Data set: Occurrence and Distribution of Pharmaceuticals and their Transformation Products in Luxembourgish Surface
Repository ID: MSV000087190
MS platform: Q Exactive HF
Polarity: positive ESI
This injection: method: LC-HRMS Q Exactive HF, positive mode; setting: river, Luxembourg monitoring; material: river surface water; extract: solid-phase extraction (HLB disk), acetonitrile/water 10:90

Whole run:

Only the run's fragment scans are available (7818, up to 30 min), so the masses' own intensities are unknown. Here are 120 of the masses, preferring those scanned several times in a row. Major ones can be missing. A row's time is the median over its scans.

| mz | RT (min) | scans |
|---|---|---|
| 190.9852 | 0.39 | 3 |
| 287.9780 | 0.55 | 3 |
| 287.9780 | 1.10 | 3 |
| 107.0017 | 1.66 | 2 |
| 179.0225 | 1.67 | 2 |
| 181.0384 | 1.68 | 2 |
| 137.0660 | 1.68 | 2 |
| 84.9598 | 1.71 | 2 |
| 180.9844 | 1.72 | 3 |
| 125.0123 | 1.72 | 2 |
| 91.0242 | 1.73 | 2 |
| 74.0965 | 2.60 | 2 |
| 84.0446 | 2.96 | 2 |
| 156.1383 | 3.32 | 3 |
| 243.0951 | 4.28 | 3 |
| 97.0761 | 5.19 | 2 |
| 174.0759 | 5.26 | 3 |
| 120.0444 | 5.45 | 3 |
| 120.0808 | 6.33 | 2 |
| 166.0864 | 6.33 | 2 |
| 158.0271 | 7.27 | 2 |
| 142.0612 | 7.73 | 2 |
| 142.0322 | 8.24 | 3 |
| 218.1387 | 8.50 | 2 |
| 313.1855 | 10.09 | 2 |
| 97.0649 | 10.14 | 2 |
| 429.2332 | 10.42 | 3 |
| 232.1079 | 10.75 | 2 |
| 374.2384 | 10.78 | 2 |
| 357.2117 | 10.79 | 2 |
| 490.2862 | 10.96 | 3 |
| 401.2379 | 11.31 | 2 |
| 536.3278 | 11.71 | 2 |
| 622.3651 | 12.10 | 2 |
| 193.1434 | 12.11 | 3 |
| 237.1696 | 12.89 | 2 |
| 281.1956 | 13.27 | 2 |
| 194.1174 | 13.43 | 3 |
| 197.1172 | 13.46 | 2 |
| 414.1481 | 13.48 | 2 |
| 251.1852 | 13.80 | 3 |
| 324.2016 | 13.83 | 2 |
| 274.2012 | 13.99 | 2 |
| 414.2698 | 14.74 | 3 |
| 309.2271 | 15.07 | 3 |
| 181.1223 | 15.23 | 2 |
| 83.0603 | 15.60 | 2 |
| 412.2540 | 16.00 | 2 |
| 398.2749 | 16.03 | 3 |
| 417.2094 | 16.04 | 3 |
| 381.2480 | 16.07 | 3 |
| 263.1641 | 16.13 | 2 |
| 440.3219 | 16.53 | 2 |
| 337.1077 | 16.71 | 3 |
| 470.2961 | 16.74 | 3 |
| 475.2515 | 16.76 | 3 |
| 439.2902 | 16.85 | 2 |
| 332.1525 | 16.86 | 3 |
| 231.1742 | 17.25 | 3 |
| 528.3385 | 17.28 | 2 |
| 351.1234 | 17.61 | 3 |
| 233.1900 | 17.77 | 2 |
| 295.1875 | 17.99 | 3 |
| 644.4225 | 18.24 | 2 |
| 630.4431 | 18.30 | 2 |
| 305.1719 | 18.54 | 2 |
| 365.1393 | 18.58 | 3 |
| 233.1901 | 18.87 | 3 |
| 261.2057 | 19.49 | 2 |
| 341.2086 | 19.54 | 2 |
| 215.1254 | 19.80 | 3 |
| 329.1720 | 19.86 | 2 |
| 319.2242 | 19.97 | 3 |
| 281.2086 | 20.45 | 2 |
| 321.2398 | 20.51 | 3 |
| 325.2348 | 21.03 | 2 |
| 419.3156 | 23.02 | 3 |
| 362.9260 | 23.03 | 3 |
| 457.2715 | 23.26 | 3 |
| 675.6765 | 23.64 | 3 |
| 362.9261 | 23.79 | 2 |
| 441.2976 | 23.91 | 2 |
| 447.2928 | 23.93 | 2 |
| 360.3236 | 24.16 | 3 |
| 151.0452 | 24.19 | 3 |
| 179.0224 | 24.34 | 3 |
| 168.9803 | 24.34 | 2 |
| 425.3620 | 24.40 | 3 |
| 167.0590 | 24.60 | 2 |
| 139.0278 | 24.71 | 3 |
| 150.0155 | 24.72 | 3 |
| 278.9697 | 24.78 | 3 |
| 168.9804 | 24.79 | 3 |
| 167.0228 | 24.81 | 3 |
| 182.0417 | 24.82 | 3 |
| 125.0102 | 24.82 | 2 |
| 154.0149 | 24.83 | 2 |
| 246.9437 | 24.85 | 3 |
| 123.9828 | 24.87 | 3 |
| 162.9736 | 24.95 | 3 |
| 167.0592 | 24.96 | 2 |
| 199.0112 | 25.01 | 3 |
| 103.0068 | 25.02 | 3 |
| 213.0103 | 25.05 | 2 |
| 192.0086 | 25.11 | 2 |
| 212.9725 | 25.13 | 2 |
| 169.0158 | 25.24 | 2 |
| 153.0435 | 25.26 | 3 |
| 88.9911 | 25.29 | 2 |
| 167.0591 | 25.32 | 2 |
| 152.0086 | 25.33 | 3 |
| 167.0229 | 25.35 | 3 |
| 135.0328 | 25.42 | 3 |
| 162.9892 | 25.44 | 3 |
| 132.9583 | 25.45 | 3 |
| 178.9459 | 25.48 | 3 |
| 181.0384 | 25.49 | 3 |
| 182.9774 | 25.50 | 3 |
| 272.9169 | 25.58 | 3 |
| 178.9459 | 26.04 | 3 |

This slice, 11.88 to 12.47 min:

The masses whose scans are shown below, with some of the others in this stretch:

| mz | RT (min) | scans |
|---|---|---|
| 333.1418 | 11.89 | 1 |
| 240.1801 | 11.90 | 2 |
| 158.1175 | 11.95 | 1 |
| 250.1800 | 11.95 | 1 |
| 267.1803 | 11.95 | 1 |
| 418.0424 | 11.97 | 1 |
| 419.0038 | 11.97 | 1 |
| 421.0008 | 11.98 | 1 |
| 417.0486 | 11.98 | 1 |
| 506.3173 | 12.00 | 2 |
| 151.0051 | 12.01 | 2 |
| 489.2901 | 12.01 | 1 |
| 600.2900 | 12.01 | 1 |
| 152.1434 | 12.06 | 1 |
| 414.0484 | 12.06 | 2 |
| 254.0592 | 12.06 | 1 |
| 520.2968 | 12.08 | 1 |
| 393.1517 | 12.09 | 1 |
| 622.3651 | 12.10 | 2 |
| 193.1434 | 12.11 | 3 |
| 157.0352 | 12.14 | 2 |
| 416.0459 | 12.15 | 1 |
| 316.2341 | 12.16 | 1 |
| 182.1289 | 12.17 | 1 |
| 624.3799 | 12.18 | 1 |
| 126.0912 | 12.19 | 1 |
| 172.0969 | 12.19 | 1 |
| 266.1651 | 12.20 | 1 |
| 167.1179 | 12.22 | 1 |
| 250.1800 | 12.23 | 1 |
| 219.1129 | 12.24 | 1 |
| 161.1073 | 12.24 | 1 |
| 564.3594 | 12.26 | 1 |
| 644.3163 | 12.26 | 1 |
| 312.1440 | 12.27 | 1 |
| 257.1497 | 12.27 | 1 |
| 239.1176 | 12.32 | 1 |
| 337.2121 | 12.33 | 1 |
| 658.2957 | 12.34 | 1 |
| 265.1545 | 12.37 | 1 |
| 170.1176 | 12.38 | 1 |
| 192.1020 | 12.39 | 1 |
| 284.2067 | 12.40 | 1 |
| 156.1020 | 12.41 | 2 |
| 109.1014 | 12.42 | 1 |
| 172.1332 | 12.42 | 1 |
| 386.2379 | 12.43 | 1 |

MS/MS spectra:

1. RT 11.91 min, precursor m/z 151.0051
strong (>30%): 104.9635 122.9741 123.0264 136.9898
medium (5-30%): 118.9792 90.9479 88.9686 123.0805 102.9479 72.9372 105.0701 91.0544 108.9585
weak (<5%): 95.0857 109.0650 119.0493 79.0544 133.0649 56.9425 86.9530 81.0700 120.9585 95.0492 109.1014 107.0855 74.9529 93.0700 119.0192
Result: Reads as iron adduct ion (FeC3H11O3+).

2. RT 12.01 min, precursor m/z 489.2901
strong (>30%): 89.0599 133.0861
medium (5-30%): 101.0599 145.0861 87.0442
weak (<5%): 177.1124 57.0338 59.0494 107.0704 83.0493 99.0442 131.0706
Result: Composition C21H45O12+; not identified further.
Fragment ions: m/z 177.1124 C8H17O4+ | m/z 145.0861 C7H13O3+ | m/z 133.0861 C6H13O3+ | m/z 101.0599 C5H9O2+ | m/z 89.0599 C4H9O2+ | m/z 87.0442 C4H7O2+ | m/z 57.0338 C3H5O+

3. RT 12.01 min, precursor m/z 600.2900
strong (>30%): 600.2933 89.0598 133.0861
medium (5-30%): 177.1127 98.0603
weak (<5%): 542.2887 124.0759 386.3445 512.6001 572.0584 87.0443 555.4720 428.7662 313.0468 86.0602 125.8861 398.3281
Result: Tentatively O=S(=O)(O)OCCOCCOCCOCCOCCOCCOCCOCCOCCOCCOCCO (C22H46O15S, [M+NH4]+). A better scan would help confirm this.
Fragment ions: m/z 600.2933 C22H50NO15S+ (precursor) | m/z 177.1127 C8H17O4+ | m/z 133.0861 C6H13O3+ | m/z 89.0598 C4H9O2+ | m/z 87.0443 C4H7O2+
Candidates for C22H46O15S [M+NH4]+, with the chance of each: O=S(=O)(O)OCCOCCOCCOCCOCCOCCOCCOCCOCCOCCOCCO: 61% | none of these: 39%

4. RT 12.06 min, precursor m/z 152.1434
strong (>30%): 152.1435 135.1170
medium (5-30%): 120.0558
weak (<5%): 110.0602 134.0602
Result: Composition C10H18N+; not identified further. Class: Organonitrogen compounds.
Fragment ions: m/z 152.1435 C10H18N+ (precursor) | m/z 135.1170 C10H15+ (loss of NH3)

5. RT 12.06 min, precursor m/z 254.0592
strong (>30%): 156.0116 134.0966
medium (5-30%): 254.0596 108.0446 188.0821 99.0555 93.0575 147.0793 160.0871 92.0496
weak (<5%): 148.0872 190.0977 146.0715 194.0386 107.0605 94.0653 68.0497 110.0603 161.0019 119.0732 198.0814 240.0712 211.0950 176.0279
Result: Likely formula C10H11N3O3S ([M+H]+, ion C10H12N3O3S+). Class: Benzene and substituted derivatives.
Fragment ions: m/z 254.0596 C10H12N3O3S+ (precursor) | m/z 188.0821 C10H10N3O+ (loss of H2O2S) | m/z 160.0871 C9H10N3+ (loss of CH2O3S) | m/z 156.0116 C6H6NO2S+ (loss of C4H6N2O) | m/z 147.0793 C8H9N3+• | m/z 134.0966 C9H12N+ | m/z 108.0446 C6H6NO+ | m/z 99.0555 C4H7N2O+ | m/z 93.0575 C6H7N+• | m/z 92.0496 C6H6N+

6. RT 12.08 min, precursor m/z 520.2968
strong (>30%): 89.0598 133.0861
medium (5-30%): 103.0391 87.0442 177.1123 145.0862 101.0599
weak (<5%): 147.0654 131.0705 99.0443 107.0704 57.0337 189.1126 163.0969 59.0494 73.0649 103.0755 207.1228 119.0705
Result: Likely formula C21H42O13 ([M+NH4]+, ion C21H46NO13+).
Fragment ions: m/z 177.1123 C8H17O4+ | m/z 147.0654 C6H11O4+ | m/z 145.0862 C7H13O3+ | m/z 133.0861 C6H13O3+ | m/z 103.0391 C4H7O3+ | m/z 101.0599 C5H9O2+ | m/z 89.0598 C4H9O2+ | m/z 87.0442 C4H7O2+

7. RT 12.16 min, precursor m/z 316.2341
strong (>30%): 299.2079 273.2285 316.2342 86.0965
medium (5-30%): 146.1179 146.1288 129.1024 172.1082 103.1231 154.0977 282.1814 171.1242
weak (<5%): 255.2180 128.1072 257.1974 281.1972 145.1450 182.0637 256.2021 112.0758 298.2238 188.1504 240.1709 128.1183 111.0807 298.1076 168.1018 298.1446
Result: Tentative composition C14H30N5O3+.
Fragment ions: m/z 316.2342 C14H30N5O3+ (precursor) | m/z 299.2079 C14H27N4O3+ (loss of NH3) | m/z 273.2285 C13H29N4O2+ (loss of HNCO) | m/z 255.2180 C13H27N4O+ (loss of CH3NO2) | m/z 172.1082 C7H14N3O2+ | m/z 171.1242 C7H15N4O+ | m/z 154.0977 C7H12N3O+ | m/z 146.1288 C6H16N3O+ | m/z 146.1179 C7H16NO2+ | m/z 129.1024 C6H13N2O+ | m/z 103.1231 C5H15N2+ | m/z 86.0965 C5H12N+

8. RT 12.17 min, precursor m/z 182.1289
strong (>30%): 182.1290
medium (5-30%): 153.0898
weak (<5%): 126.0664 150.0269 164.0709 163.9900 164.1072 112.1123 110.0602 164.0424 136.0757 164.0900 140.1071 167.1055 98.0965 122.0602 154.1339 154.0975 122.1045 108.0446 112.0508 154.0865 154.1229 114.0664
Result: Tentative composition C9H16N3O+.
Fragment ions: m/z 182.1290 C9H16N3O+ (precursor) | m/z 154.1339 C8H16N3+ (loss of CO) | m/z 154.0975 C7H12N3O+ (loss of C2H4) | m/z 153.0898 C7H11N3O+• | m/z 140.1071 C8H14NO+ (loss of CH2N2) | m/z 136.0757 C8H10NO+ (loss of CH6N2) | m/z 126.0664 C5H8N3O+ (loss of C4H8) | m/z 122.0602 C7H8NO+ (loss of C2H8N2) | m/z 114.0664 C4H8N3O+ (loss of C5H8) | m/z 112.1123 C7H14N+ (loss of C2H2N2O) | m/z 112.0508 C4H6N3O+ (loss of C5H10) | m/z 110.0602 C6H8NO+ (loss of C3H8N2) | m/z 108.0446 C6H6NO+ (loss of C3H10N2) | m/z 98.0965 C6H12N+ (loss of C3H4N2O)

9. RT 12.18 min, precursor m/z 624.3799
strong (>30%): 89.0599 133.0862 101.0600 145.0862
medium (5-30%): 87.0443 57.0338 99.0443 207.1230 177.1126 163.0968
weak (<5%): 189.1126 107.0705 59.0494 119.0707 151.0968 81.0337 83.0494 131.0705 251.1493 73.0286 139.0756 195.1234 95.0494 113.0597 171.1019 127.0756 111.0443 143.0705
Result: Likely formula C26H54O15 ([M+NH4]+, ion C26H58NO15+).
Fragment ions: m/z 207.1230 C9H19O5+ | m/z 189.1126 C9H17O4+ | m/z 177.1126 C8H17O4+ | m/z 163.0968 C7H15O4+ | m/z 145.0862 C7H13O3+ | m/z 133.0862 C6H13O3+ | m/z 107.0705 C4H11O3+ | m/z 101.0600 C5H9O2+ | m/z 99.0443 C5H7O2+ | m/z 89.0599 C4H9O2+ | m/z 87.0443 C4H7O2+ | m/z 57.0338 C3H5O+

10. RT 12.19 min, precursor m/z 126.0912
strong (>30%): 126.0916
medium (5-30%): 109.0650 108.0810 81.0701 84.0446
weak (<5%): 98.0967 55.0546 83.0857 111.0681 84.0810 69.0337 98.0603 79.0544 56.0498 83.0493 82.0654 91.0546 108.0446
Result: Composition C7H12NO+; not identified further.
Fragment ions: m/z 126.0916 C7H12NO+ (precursor) | m/z 109.0650 C7H9O+ (loss of NH3) | m/z 108.0810 C7H10N+ (loss of H2O) | m/z 98.0967 C6H12N+ (loss of CO) | m/z 98.0603 C5H8NO+ (loss of C2H4) | m/z 84.0810 C5H10N+ (loss of C2H2O) | m/z 84.0446 C4H6NO+ (loss of C3H6) | m/z 83.0857 C6H11+ (loss of HNCO) | m/z 83.0493 C5H7O+ (loss of C2H5N) | m/z 81.0701 C6H9+ (loss of CH3NO) | m/z 79.0544 C6H7+ (loss of CH5NO) | m/z 69.0337 C4H5O+ (loss of C3H7N) | m/z 56.0498 C3H6N+ (loss of C4H6O) | m/z 55.0546 C4H7+ (loss of C3H5NO)

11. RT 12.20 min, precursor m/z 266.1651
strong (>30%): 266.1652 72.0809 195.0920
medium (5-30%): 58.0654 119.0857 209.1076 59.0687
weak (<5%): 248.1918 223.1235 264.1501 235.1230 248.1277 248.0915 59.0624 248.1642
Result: [M+H]+ of Mirtazapine (C17H19N3); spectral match. CN1CCN2c3ncccc3Cc3ccccc3C2C1.
Fragment ions: m/z 266.1652 C17H20N3+ (precursor) | m/z 235.1230 C16H15N2+ (loss of CH5N) | m/z 223.1235 C15H15N2+ (loss of C2H5N) | m/z 209.1076 C14H13N2+ (loss of C3H7N) | m/z 195.0920 C13H11N2+ (loss of C4H9N) | m/z 72.0809 C4H10N+

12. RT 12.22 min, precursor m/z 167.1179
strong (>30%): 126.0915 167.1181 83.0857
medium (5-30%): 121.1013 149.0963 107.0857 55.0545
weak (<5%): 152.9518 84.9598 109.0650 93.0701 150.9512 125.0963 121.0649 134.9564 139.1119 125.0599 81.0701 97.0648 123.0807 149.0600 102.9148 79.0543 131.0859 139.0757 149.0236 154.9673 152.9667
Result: Composition C9H15N2O+; not identified further.
Fragment ions: m/z 167.1181 C9H15N2O+ (precursor) | m/z 126.0915 C7H12NO+ (loss of C2H3N) | m/z 109.0650 C7H9O+ (loss of C2H6N2) | m/z 107.0857 C8H11+ (loss of CH4N2O) | m/z 83.0857 C6H11+ (loss of C3H4N2O) | m/z 55.0545 C4H7+

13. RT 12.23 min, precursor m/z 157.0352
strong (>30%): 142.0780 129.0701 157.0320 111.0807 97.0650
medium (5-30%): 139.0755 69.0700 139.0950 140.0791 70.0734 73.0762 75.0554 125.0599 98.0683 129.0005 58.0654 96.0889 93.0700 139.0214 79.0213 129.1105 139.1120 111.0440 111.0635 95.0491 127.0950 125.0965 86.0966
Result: Tentative composition C4H13O2S2+. Another ion of the same compound would help confirm this.

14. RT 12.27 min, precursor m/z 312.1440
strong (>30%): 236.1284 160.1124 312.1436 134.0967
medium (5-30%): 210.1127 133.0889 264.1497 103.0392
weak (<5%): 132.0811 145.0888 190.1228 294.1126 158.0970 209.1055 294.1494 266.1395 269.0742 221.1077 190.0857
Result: Likely formula C15H21NO6 ([M+H]+, ion C15H22NO6+). Class: Benzene and substituted derivatives.
Fragment ions: m/z 312.1436 C15H22NO6+ (precursor) | m/z 236.1284 C13H18NO3+ (loss of C2H4O3) | m/z 210.1127 C11H16NO3+ | m/z 160.1124 C11H14N+ | m/z 134.0967 C9H12N+ | m/z 133.0889 C9H11N+• | m/z 132.0811 C9H10N+ | m/z 103.0392 C4H7O3+
Candidates for C15H21NO6 [M+H]+, with the chance of each: Cc1cccc(N(CCOCC(=O)O)CCOCC(=O)O)c1 (in silico): 6% | Cc1ccc(N(CCOCC(=O)O)CCOCC(=O)O)cc1 (in silico): 3% | COC(=O)OCCN(CCOC(=O)OC)c1cccc(C)c1: 3% | none of these: 88%

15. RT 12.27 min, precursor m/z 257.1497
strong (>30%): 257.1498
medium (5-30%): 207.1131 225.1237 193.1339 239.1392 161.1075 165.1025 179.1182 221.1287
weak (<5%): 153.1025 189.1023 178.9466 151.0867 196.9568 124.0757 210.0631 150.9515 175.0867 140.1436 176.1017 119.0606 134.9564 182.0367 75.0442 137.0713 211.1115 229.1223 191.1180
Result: Likely formula C12H20N2O4 ([M+H]+, ion C12H21N2O4+).
Fragment ions: m/z 257.1498 C12H21N2O4+ (precursor) | m/z 239.1392 C12H19N2O3+ (loss of H2O) | m/z 225.1237 C11H17N2O3+ (loss of CH4O) | m/z 221.1287 C12H17N2O2+ (loss of 2 H2O) | m/z 207.1131 C11H15N2O2+ | m/z 193.1339 C11H17N2O+ (loss of CH2O2 + H2O) | m/z 191.1180 C11H15N2O+ | m/z 189.1023 C11H13N2O+ | m/z 179.1182 C10H15N2O+ (loss of C2H6O3) | m/z 175.0867 C10H11N2O+ | m/z 165.1025 C9H13N2O+ (loss of C3H8O3) | m/z 161.1075 C10H13N2+ | m/z 153.1025 C8H13N2O+ | m/z 151.0867 C8H11N2O+ | m/z 140.1436 C9H18N+ | m/z 137.0713 C7H9N2O+ | m/z 124.0757 C7H10NO+ | m/z 119.0606 C7H7N2+ | m/z 75.0442 C3H7O2+

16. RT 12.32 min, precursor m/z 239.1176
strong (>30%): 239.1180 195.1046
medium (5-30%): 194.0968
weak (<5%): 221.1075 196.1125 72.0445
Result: Likely formula C15H14N2O ([M+H]+, ion C15H15N2O+).
Fragment ions: m/z 239.1180 C15H15N2O+ (precursor) | m/z 195.1046 C14H13N+• | m/z 194.0968 C14H12N+ (loss of CH3NO)
Candidates for C15H14N2O [M+H]+, with the chance of each: O=CNN1c2ccccc2CCc2ccccc21 (in silico): 12% | 9-ethyl-3-carbazolecarboxaldehyde oxime, CCn1c2ccccc2c2cc(C=NO)ccc21: 7% | none of these: 81%

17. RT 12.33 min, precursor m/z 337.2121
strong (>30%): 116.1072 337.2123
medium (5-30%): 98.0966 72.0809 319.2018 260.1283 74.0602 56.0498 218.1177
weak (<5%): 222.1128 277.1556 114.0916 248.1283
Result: [M+H]+ of Acebutolol (C18H28N2O4); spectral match. CCCC(=O)Nc1ccc(OCC(O)CNC(C)C)c(C(C)=O)c1. Class: Organooxygen compounds.
Fragment ions: m/z 337.2123 C18H29N2O4+ (precursor) | m/z 319.2018 C18H27N2O3+ (loss of H2O) | m/z 277.1556 C15H21N2O3+ (loss of C3H8O) | m/z 260.1283 C15H18NO3+ | m/z 218.1177 C13H16NO2+ | m/z 116.1072 C6H14NO+ (piece *CC(O)CNC(C)C) | m/z 98.0966 C6H12N+ | m/z 74.0602 C3H8NO+ | m/z 72.0809 C4H10N+ (piece *CNC(C)C) | m/z 56.0498 C3H6N+

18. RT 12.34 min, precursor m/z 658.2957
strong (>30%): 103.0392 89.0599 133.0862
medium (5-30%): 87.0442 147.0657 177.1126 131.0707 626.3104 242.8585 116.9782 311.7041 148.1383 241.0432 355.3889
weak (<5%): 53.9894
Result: By mass alone: 147.0657 C6H11O4+, 133.0862 C6H13O3+, 131.0707 C6H11O3+, 103.0392 C4H7O3+, 89.0599 C4H9O2+, 87.0442 C4H7O2+. Often a marker: 133.0862 (polyethylene glycol unit), 89.0599 (polyethylene glycol unit); isomers are possible. No confident formula. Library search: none.

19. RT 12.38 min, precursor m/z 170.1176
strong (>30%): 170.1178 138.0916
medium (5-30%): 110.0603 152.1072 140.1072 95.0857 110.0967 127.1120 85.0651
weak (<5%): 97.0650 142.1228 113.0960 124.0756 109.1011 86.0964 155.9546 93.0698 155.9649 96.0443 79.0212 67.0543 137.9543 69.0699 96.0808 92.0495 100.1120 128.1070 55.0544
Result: Composition C9H16NO2+; not identified further.
Fragment ions: m/z 170.1178 C9H16NO2+ (precursor) | m/z 152.1072 C9H14NO+ (loss of H2O) | m/z 142.1228 C8H16NO+ (loss of CO) | m/z 140.1072 C8H14NO+ (loss of CH2O) | m/z 138.0916 C8H12NO+ (loss of CH4O) | m/z 127.1120 C8H15O+ (loss of HNCO) | m/z 124.0756 C7H10NO+ (loss of C2H6O) | m/z 113.0960 C7H13O+ (loss of C2H3NO) | m/z 110.0967 C7H12N+ (loss of C2H4O2) | m/z 110.0603 C6H8NO+ (loss of C3H8O) | m/z 109.1011 C8H13+ (loss of CH3NO2) | m/z 97.0650 C6H9O+ (loss of C3H7NO) | m/z 96.0443 C5H6NO+ (loss of C4H10O) | m/z 95.0857 C7H11+ (loss of C2H5NO2) | m/z 93.0698 C7H9+ (loss of C2H7NO2) | m/z 86.0964 C5H12N+ (loss of C4H4O2) | m/z 85.0651 C5H9O+ (loss of C4H7NO)

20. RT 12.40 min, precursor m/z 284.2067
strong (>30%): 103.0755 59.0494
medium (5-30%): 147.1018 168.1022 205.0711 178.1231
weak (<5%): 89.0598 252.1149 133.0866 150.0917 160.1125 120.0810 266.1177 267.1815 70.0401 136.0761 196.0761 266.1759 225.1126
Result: [M+NH4]+ of C12H26O6, probably 2,5,8,11,14,17-Hexaoxaoctadecane, COCCOCCOCCOCCOCCOC. Class: Organooxygen compounds.
Fragment ions: m/z 168.1022 C9H14NO2+ | m/z 147.1018 C7H15O3+ (piece *CCOCCOCCOC) | m/z 103.0755 C5H11O2+ (piece *CCOCCOC) | m/z 89.0598 C4H9O2+ (piece *COCCOC) | m/z 59.0494 C3H7O+
Candidates for C12H26O6 [M+NH4]+, with the chance of each: 2,5,8,11,14,17-Hexaoxaoctadecane, COCCOCCOCCOCCOCCOC: 84% | none of these: 16%

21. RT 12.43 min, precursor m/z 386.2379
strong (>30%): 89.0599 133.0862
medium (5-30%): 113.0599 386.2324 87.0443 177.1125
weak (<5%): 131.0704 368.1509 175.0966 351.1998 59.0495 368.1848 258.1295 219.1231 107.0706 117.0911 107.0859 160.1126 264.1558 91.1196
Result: Likely formula C16H32O9 ([M+NH4]+, ion C16H36NO9+).
Fragment ions: m/z 177.1125 C8H17O4+ | m/z 133.0862 C6H13O3+ | m/z 131.0704 C6H11O3+ | m/z 113.0599 C6H9O2+ | m/z 89.0599 C4H9O2+ | m/z 87.0443 C4H7O2+

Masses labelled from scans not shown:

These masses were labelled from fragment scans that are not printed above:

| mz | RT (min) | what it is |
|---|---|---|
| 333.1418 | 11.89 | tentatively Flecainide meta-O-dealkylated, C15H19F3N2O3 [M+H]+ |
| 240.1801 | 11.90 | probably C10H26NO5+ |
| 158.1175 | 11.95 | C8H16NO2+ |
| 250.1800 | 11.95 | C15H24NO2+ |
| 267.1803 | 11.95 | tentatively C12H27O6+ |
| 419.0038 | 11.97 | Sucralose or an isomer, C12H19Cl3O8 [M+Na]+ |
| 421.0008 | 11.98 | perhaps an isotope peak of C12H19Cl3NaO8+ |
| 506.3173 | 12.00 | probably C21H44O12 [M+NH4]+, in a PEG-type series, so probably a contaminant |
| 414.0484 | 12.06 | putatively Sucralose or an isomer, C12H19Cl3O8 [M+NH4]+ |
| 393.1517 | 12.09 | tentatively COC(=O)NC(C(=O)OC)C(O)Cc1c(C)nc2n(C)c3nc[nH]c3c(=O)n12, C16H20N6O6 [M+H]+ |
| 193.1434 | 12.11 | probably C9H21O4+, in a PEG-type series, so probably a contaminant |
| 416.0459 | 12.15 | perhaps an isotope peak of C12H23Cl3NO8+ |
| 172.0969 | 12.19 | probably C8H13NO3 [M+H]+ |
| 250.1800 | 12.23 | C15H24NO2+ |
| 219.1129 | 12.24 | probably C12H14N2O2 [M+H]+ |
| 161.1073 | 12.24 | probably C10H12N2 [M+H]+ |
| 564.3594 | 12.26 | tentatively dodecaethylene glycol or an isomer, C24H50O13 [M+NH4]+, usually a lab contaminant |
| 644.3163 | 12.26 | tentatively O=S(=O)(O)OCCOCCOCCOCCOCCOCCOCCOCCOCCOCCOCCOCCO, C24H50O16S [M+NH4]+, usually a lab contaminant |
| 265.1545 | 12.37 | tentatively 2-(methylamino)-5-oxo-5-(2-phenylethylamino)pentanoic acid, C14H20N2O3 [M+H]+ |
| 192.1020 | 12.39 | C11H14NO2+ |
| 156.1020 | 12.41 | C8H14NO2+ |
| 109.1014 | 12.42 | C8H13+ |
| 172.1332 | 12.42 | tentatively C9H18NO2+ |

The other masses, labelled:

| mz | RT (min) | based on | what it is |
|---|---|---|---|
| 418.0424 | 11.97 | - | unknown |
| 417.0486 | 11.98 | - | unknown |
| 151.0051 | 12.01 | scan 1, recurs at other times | probably an iron adduct ion (perhaps background, or a peak's tail) |
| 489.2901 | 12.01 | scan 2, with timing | probably [M+H]+ of the molecule that gives 506.3173 (C21H44O12), in a PEG-type series, so probably a contaminant |
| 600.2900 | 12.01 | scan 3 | tentatively O=S(=O)(O)OCCOCCOCCOCCOCCOCCOCCOCCOCCOCCOCCO, C22H46O15S [M+NH4]+, usually a lab contaminant |
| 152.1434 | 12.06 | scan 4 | C10H18N+ |
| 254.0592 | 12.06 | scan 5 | probably C10H11N3O3S [M+H]+ |
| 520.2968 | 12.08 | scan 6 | probably C21H42O13 [M+NH4]+ |
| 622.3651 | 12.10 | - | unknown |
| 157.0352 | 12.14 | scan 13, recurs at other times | tentatively C4H13O2S2+ (perhaps background, or a peak's tail) |
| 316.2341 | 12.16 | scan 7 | tentatively C14H30N5O3+ |
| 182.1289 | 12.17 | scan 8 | tentatively C9H16N3O+ |
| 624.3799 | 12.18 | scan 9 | probably C26H54O15 [M+NH4]+ |
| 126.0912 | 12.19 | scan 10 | C7H12NO+ |
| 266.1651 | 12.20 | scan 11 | putatively Mirtazapine, C17H19N3 [M+H]+ |
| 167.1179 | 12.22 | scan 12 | C9H15N2O+ |
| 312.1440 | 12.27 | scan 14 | probably C15H21NO6 [M+H]+ |
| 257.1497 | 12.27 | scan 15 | probably C12H20N2O4 [M+H]+ |
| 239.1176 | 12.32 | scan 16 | probably C15H14N2O [M+H]+ |
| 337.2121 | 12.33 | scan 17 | putatively Acebutolol, C18H28N2O4 [M+H]+ |
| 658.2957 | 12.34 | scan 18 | unknown |
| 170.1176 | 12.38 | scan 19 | C9H16NO2+ |
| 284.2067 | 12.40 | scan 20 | likely 2,5,8,11,14,17-Hexaoxaoctadecane, C12H26O6 [M+NH4]+, usually a lab contaminant |
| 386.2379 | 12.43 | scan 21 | probably C16H32O9 [M+NH4]+, in a PEG-type series, so probably a contaminant |

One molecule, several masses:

- At 12.00 min, 2 masses probably come from one molecule, C21H44O12, in a PEG-type series, so probably a contaminant: 506.3173 [M+NH4]+ and 489.2901 [M+H]+.